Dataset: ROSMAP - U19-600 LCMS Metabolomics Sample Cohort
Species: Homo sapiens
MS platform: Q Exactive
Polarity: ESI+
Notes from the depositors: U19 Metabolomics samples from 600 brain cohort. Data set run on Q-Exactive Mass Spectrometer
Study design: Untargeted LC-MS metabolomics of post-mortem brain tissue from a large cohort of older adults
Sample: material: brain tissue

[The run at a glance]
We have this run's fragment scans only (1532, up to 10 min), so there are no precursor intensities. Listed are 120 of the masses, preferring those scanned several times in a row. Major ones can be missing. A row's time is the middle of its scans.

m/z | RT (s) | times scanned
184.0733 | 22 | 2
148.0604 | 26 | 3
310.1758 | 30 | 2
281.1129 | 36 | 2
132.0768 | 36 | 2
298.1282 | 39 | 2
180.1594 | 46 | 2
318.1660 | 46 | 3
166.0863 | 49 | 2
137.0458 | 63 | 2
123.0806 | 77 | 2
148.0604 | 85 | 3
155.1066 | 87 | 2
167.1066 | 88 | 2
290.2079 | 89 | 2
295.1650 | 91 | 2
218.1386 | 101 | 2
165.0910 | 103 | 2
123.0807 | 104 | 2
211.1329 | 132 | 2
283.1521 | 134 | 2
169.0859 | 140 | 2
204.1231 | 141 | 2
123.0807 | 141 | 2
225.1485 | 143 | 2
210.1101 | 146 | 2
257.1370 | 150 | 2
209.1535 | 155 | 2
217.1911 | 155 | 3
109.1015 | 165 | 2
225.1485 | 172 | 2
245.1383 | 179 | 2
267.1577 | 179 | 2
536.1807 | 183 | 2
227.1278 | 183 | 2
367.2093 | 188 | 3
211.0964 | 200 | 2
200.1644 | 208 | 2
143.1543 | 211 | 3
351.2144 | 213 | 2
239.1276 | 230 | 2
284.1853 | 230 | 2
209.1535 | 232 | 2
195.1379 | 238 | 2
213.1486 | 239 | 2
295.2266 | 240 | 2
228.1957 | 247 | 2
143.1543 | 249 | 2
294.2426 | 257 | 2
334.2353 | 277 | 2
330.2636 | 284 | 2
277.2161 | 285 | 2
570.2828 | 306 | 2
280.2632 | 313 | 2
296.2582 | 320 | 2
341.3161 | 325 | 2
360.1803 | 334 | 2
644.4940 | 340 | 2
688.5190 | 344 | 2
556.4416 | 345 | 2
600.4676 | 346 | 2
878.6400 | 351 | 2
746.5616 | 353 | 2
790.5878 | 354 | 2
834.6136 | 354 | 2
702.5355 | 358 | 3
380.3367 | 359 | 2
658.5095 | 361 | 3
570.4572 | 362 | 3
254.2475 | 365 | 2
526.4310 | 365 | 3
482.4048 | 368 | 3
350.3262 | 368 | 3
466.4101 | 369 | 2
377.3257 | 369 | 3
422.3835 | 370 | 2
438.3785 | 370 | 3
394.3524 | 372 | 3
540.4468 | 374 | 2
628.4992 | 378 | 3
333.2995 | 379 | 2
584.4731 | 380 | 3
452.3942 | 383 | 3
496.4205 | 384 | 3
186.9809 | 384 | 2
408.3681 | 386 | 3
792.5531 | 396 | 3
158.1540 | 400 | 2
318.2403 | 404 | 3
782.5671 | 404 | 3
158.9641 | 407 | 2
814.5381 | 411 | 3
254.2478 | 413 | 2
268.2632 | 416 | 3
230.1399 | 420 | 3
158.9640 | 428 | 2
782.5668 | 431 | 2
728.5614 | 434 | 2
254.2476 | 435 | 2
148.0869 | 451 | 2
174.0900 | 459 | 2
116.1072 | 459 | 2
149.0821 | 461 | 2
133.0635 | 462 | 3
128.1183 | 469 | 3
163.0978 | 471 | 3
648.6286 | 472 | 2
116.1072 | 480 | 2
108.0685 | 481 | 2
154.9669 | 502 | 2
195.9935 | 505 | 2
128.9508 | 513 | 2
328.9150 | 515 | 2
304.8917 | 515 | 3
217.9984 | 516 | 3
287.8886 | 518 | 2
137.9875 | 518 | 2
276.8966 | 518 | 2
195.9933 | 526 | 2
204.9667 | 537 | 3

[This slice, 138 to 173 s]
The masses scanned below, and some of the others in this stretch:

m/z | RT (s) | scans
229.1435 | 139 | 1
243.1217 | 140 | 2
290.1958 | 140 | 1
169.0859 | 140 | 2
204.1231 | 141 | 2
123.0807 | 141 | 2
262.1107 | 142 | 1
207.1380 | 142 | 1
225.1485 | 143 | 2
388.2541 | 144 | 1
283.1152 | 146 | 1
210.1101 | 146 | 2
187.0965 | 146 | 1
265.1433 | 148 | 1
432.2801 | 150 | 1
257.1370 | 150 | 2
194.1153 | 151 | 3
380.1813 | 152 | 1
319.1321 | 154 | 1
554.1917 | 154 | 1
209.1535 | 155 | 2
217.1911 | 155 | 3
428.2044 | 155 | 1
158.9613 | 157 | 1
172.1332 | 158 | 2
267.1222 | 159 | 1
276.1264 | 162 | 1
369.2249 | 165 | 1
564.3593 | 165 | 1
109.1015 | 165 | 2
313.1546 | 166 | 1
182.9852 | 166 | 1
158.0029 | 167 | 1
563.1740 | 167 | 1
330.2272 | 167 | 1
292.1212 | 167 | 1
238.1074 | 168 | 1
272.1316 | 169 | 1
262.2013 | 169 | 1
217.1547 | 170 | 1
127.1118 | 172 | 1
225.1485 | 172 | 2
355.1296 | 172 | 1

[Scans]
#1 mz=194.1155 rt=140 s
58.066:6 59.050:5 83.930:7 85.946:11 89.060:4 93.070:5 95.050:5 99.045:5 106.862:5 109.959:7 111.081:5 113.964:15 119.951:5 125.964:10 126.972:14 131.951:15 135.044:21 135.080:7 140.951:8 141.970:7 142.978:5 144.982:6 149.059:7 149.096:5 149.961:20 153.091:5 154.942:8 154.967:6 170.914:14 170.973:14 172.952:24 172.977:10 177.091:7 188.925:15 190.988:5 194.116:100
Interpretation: Likely inorganic or metal-containing ion. A better scan would help confirm this.

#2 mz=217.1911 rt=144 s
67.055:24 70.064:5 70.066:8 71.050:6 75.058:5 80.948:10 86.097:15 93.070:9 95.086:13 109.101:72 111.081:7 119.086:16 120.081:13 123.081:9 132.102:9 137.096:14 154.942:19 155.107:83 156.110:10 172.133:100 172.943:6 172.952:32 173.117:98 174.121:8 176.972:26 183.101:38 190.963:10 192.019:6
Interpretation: Best ion formula, uncertain: C11H25N2O2+. This ion alone may not settle the call. Much of the strong signal is not assigned to this ion.

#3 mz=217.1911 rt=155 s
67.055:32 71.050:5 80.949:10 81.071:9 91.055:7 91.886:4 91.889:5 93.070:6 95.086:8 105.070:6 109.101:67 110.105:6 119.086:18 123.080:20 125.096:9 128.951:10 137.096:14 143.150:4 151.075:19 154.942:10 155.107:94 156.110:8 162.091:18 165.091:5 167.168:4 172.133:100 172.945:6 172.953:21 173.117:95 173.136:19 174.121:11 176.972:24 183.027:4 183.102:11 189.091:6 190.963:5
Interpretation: Best ion formula, uncertain: C11H25N2O2+. This ion alone may not settle the call. Much of the strong signal is not assigned to this ion.

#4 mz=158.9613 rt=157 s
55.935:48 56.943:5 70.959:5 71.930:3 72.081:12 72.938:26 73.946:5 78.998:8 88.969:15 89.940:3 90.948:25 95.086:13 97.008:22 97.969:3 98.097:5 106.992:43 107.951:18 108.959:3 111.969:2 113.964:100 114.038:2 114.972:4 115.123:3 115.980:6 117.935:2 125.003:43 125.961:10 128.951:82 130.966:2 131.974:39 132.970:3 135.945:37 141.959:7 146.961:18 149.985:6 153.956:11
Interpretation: Likely salt cluster ion.

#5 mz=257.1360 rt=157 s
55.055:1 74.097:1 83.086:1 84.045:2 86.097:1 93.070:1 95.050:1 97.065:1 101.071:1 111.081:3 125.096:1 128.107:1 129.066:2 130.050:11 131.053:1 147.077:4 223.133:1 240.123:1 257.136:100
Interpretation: Ion formula C11H22NaO5+; adduct and structure open. This ion alone may not settle the call.

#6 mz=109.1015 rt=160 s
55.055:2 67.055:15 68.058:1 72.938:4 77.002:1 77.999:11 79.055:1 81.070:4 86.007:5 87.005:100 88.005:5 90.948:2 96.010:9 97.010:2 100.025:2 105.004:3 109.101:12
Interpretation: Ion formula C8H13+; adduct and structure open. A better scan would help confirm this. Much of the strong signal is not assigned to this ion.

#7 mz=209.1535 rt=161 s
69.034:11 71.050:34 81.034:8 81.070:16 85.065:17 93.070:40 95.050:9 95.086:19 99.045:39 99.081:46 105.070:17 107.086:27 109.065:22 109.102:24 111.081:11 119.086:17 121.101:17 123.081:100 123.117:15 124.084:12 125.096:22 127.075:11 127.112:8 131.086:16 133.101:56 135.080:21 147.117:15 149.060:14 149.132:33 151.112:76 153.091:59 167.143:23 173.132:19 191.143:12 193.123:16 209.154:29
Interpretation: Ion formula C13H21O2+; adduct and structure open.
Peak formulas, by exact mass: m/z 69.034 C4H5O+ loss of C9H16O; m/z 71.050 C4H7O+ loss of C9H14O; m/z 81.034 C5H5O+ loss of C8H16O; m/z 81.070 C6H9+ loss of C7H12O2; m/z 85.065 C5H9O+ loss of C8H12O; m/z 93.070 C7H9+ loss of C6H12O2; m/z 95.050 C6H7O+ loss of C7H14O; m/z 95.086 C7H11+ loss of C6H10O2; m/z 99.045 C5H7O2+ loss of C8H14; m/z 99.081 C6H11O+ loss of C7H10O; m/z 105.070 C8H9+ loss of C5H12O2; m/z 107.086 C8H11+ loss of C5H10O2; m/z 109.065 C7H9O+ loss of C6H12O; m/z 109.102 C8H13+ loss of C5H8O2; m/z 111.081 C7H11O+ loss of C6H10O; m/z 119.086 C9H11+ loss of C4H10O2; m/z 121.101 C9H13+ loss of C4H8O2; m/z 123.081 C8H11O+ loss of C5H10O; m/z 123.117 C9H15+ loss of C4H6O2; m/z 125.096 C8H13O+ loss of C5H8O; m/z 127.075 C7H11O2+ loss of C6H10; m/z 127.112 C8H15O+ loss of C5H6O; m/z 131.086 C10H11+; m/z 133.101 C10H13+ loss of C3H8O2; m/z 135.080 C9H11O+ loss of C4H10O; m/z 147.117 C11H15+ loss of C2H6O2; m/z 149.132 C11H17+ loss of C2H4O2; m/z 151.112 C10H15O+ loss of C3H6O; m/z 153.091 C9H13O2+ loss of C4H8; m/z 167.143 C11H19O+ loss of C2H2O; m/z 173.132 C13H17+ loss of 2 H2O; m/z 191.143 C13H19O+ loss of H2O; m/z 193.123 C12H17O2+ loss of CH4; m/z 209.154 C13H21O2+ precursor

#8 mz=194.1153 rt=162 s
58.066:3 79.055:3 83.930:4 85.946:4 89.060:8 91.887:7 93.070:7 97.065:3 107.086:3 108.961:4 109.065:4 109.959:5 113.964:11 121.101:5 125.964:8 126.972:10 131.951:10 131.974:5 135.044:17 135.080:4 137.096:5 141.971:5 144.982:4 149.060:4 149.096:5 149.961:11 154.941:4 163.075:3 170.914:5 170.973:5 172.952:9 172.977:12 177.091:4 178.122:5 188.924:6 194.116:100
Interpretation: Likely inorganic or metal-containing ion. A better scan would help confirm this.

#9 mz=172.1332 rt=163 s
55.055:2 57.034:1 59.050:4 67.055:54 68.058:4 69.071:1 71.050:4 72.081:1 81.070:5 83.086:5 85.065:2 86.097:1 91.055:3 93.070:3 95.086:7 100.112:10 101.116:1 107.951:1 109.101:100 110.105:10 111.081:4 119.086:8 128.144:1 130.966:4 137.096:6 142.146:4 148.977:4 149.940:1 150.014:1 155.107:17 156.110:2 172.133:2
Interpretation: Ion C9H18NO2+, likely [M+NH4]+ of C9H14O2; structure open.
Peak formulas, by exact mass: m/z 59.050 C3H7O+ loss of C6H11NO; m/z 67.055 C5H7+ loss of C4H11NO2; m/z 81.070 C6H9+ loss of C3H9NO2; m/z 83.086 C6H11+ loss of C3H7NO2; m/z 95.086 C7H11+ loss of C2H7NO2; m/z 109.101 C8H13+ loss of CH5NO2; m/z 111.081 C7H11O+ loss of C2H7NO; m/z 119.086 C9H11+ loss of 2 H2O + NH3; m/z 137.096 C9H13O+ loss of H2O + NH3; m/z 155.107 C9H15O2+ loss of NH3; m/z 172.133 C9H18NO2+ precursor

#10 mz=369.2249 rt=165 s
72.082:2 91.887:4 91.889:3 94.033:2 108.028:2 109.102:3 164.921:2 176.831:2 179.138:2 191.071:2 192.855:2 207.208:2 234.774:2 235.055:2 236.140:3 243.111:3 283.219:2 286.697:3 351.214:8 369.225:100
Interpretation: Best ion formula, uncertain: C18H34NaO6+. A better scan would help confirm this.

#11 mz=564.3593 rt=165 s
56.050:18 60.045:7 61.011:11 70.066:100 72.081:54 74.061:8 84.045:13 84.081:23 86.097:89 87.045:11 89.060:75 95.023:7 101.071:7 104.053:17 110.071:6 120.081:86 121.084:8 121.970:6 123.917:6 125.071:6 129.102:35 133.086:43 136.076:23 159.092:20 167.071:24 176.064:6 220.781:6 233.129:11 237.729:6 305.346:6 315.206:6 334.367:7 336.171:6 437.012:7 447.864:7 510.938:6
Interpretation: Ion formula C24H54NO13+; adduct and structure open. A better scan would help confirm this.
Peak formulas, by exact mass: m/z 87.045 C4H7O2+; m/z 89.060 C4H9O2+; m/z 133.086 C6H13O3+; m/z 167.071 C9H11O3+

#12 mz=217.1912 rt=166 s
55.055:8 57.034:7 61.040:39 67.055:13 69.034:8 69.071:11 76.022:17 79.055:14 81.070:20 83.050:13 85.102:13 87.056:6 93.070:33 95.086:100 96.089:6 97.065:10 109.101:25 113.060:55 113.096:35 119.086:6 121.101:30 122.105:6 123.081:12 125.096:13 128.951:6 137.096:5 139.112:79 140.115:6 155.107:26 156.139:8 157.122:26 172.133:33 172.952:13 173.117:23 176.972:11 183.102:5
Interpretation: Best ion formula, uncertain: C11H25N2O2+. This ion alone may not settle the call.
Peak formulas, by exact mass: m/z 55.055 C4H7+ loss of C7H18N2O2; m/z 57.034 C3H5O+ loss of C8H20N2O; m/z 67.055 C5H7+; m/z 69.034 C4H5O+; m/z 69.071 C5H9+ loss of C6H16N2O2; m/z 79.055 C6H7+; m/z 81.070 C6H9+; m/z 83.050 C5H7O+; m/z 85.102 C6H13+ loss of C5H12N2O2; m/z 87.056 C3H7N2O+ loss of C8H18O; m/z 93.070 C7H9+; m/z 95.086 C7H11+; m/z 97.065 C6H9O+; m/z 109.101 C8H13+; m/z 113.060 C6H9O2+; m/z 113.096 C7H13O+ loss of C4H12N2O; m/z 119.086 C9H11+; m/z 121.101 C9H13+; m/z 125.096 C8H13O+; m/z 139.112 C9H15O+; m/z 156.139 C9H18NO+ loss of C2H7NO; m/z 157.122 C9H17O2+ loss of C2H8N2; m/z 172.133 C9H18NO2+ loss of C2H7N

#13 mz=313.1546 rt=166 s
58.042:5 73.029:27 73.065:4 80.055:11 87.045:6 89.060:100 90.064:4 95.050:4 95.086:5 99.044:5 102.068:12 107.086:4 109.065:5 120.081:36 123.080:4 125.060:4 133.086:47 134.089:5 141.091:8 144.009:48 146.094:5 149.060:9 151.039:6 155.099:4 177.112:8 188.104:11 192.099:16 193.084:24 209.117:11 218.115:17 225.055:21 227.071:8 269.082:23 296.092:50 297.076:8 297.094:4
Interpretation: Likely Phe-Phe, NC(Cc1ccccc1)C(=O)NC(Cc1ccccc1)C(=O)O or a close isomer (C18H20N2O3, [M+H]+). Likely class: Carboxylic acids and derivatives. A better scan would help confirm this.
Peak formulas, by exact mass: m/z 73.029 C3H5O2+; m/z 87.045 C4H7O2+; m/z 95.086 C7H11+; m/z 99.044 C5H7O2+; m/z 109.065 C7H9O+; m/z 120.081 C8H10N+ loss of C10H11NO3; m/z 123.080 C8H11O+ loss of C10H10N2O2; m/z 125.060 C7H9O2+ loss of C11H12N2O; m/z 141.091 C8H13O2+ loss of C10H8N2O; m/z 149.060 C9H9O2+ loss of C9H12N2O; m/z 151.039 C8H7O3+ loss of C10H14N2; m/z 209.117 C12H17O3+ loss of C6H4N2; m/z 225.055 C14H9O3+ loss of C4H12N2; m/z 227.071 C14H11O3+ loss of C4H10N2

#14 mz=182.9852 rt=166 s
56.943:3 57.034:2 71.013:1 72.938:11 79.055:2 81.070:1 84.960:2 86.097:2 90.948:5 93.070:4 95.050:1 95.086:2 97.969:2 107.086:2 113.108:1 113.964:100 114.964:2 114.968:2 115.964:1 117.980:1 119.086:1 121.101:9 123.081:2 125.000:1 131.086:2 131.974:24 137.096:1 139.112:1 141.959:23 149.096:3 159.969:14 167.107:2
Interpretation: Likely inorganic or metal-containing ion.

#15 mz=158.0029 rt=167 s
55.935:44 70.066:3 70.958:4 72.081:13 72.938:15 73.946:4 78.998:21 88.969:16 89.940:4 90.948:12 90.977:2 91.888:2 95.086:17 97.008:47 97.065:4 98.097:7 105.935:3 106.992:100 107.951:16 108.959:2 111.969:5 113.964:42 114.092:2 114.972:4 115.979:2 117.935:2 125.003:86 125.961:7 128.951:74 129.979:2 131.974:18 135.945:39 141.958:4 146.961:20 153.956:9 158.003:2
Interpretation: Reads as iron adduct ion (FeC5H10O2+). A better scan would help confirm this.

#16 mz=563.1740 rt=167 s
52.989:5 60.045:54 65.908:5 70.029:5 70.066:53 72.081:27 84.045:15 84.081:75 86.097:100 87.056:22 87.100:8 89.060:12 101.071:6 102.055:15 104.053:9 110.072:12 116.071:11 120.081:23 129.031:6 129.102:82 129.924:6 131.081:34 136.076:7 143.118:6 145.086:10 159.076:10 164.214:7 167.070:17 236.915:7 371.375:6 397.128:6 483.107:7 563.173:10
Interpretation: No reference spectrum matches. Formula: undetermined. Fragments with one fitting formula: 159.076 C6H11N2O3+, 145.086 C7H13O3+, 136.076 C8H10NO+, 131.081 C5H11N2O2+, 129.102 C6H13N2O+, 120.081 C8H10N+, 116.071 C5H10NO2+, 110.072 C5H8N3+, 102.055 C4H8NO2+, 101.071 C4H9N2O+, 87.056 C3H7N2O+, 86.097 C5H12N+, 84.081 C5H10N+, 84.045 C4H6NO+.

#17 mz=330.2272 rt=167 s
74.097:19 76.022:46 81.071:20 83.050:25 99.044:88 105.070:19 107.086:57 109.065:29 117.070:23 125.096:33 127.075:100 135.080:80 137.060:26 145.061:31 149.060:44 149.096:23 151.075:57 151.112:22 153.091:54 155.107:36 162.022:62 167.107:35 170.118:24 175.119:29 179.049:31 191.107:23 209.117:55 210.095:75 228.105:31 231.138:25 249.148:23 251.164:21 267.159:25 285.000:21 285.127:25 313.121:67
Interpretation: Best ion formula, uncertain: C17H32NO5+.
Peak formulas, by exact mass: m/z 81.071 C6H9+; m/z 83.050 C5H7O+; m/z 99.044 C5H7O2+; m/z 105.070 C8H9+; m/z 107.086 C8H11+; m/z 109.065 C7H9O+; m/z 117.070 C9H9+; m/z 125.096 C8H13O+; m/z 127.075 C7H11O2+; m/z 135.080 C9H11O+; m/z 137.060 C8H9O2+; m/z 149.060 C9H9O2+; m/z 149.096 C10H13O+; m/z 151.075 C9H11O2+; m/z 151.112 C10H15O+ loss of C7H17NO4; m/z 153.091 C9H13O2+ loss of C8H19NO3; m/z 155.107 C9H15O2+ loss of C8H17NO3; m/z 167.107 C10H15O2+ loss of C7H17NO3; m/z 170.118 C9H16NO2+ loss of C8H16O3; m/z 231.138 C15H19O2+; m/z 249.148 C15H21O3+; m/z 251.164 C15H23O3+; m/z 267.159 C15H23O4+

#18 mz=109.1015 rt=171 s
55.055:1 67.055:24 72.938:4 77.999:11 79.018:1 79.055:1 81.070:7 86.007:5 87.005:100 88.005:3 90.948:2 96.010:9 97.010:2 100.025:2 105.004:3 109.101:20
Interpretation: Ion formula C8H13+; adduct and structure open. A better scan would help confirm this. Much of the strong signal is not assigned to this ion.

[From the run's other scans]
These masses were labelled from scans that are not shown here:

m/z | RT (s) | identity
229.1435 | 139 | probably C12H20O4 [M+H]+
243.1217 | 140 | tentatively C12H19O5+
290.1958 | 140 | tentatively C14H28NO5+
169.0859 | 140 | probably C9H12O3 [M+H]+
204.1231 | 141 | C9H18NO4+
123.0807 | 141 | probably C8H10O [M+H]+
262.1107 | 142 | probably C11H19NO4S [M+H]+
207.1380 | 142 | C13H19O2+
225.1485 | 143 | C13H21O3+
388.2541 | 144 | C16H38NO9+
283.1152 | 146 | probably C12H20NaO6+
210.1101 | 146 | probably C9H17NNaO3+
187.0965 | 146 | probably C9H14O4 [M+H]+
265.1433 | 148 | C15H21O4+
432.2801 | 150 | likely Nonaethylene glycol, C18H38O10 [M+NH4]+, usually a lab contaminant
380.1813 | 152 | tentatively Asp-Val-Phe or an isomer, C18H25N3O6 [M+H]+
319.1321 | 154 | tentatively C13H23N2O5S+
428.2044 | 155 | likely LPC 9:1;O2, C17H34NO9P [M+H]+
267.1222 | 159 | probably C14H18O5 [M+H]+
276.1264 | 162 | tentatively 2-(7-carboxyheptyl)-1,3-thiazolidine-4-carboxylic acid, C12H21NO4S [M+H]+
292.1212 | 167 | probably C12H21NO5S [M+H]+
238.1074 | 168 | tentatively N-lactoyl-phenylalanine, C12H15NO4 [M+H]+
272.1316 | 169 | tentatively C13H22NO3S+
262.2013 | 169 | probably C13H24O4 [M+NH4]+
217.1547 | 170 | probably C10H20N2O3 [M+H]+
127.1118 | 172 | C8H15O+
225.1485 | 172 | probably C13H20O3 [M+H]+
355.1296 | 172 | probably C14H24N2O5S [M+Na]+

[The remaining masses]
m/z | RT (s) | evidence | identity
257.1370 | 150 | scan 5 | probably C11H22NaO5+
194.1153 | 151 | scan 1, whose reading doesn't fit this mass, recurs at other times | unlabelled (perhaps background, or a peak's tail)
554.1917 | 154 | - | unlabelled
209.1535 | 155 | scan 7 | C13H21O2+
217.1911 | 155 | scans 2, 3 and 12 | tentatively C11H25N2O2+ (the spectrum may be mixed)
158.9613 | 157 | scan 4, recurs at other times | probably a salt cluster ion (perhaps background, or a peak's tail)
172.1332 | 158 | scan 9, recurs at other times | probably C9H14O2 [M+NH4]+ (perhaps background, or a peak's tail)
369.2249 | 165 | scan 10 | tentatively C18H34NaO6+
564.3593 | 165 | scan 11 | probably C24H54NO13+
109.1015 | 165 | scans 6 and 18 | probably C8H13+ (the spectrum may be mixed)
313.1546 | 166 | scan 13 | likely Phe-Phe or an isomer, C18H20N2O3 [M+H]+
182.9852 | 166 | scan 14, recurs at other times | probably an inorganic or metal-containing ion (perhaps background, or a peak's tail)
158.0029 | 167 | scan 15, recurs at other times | probably an iron adduct ion (perhaps background, or a peak's tail)
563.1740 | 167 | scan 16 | unlabelled
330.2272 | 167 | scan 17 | tentatively C17H32NO5+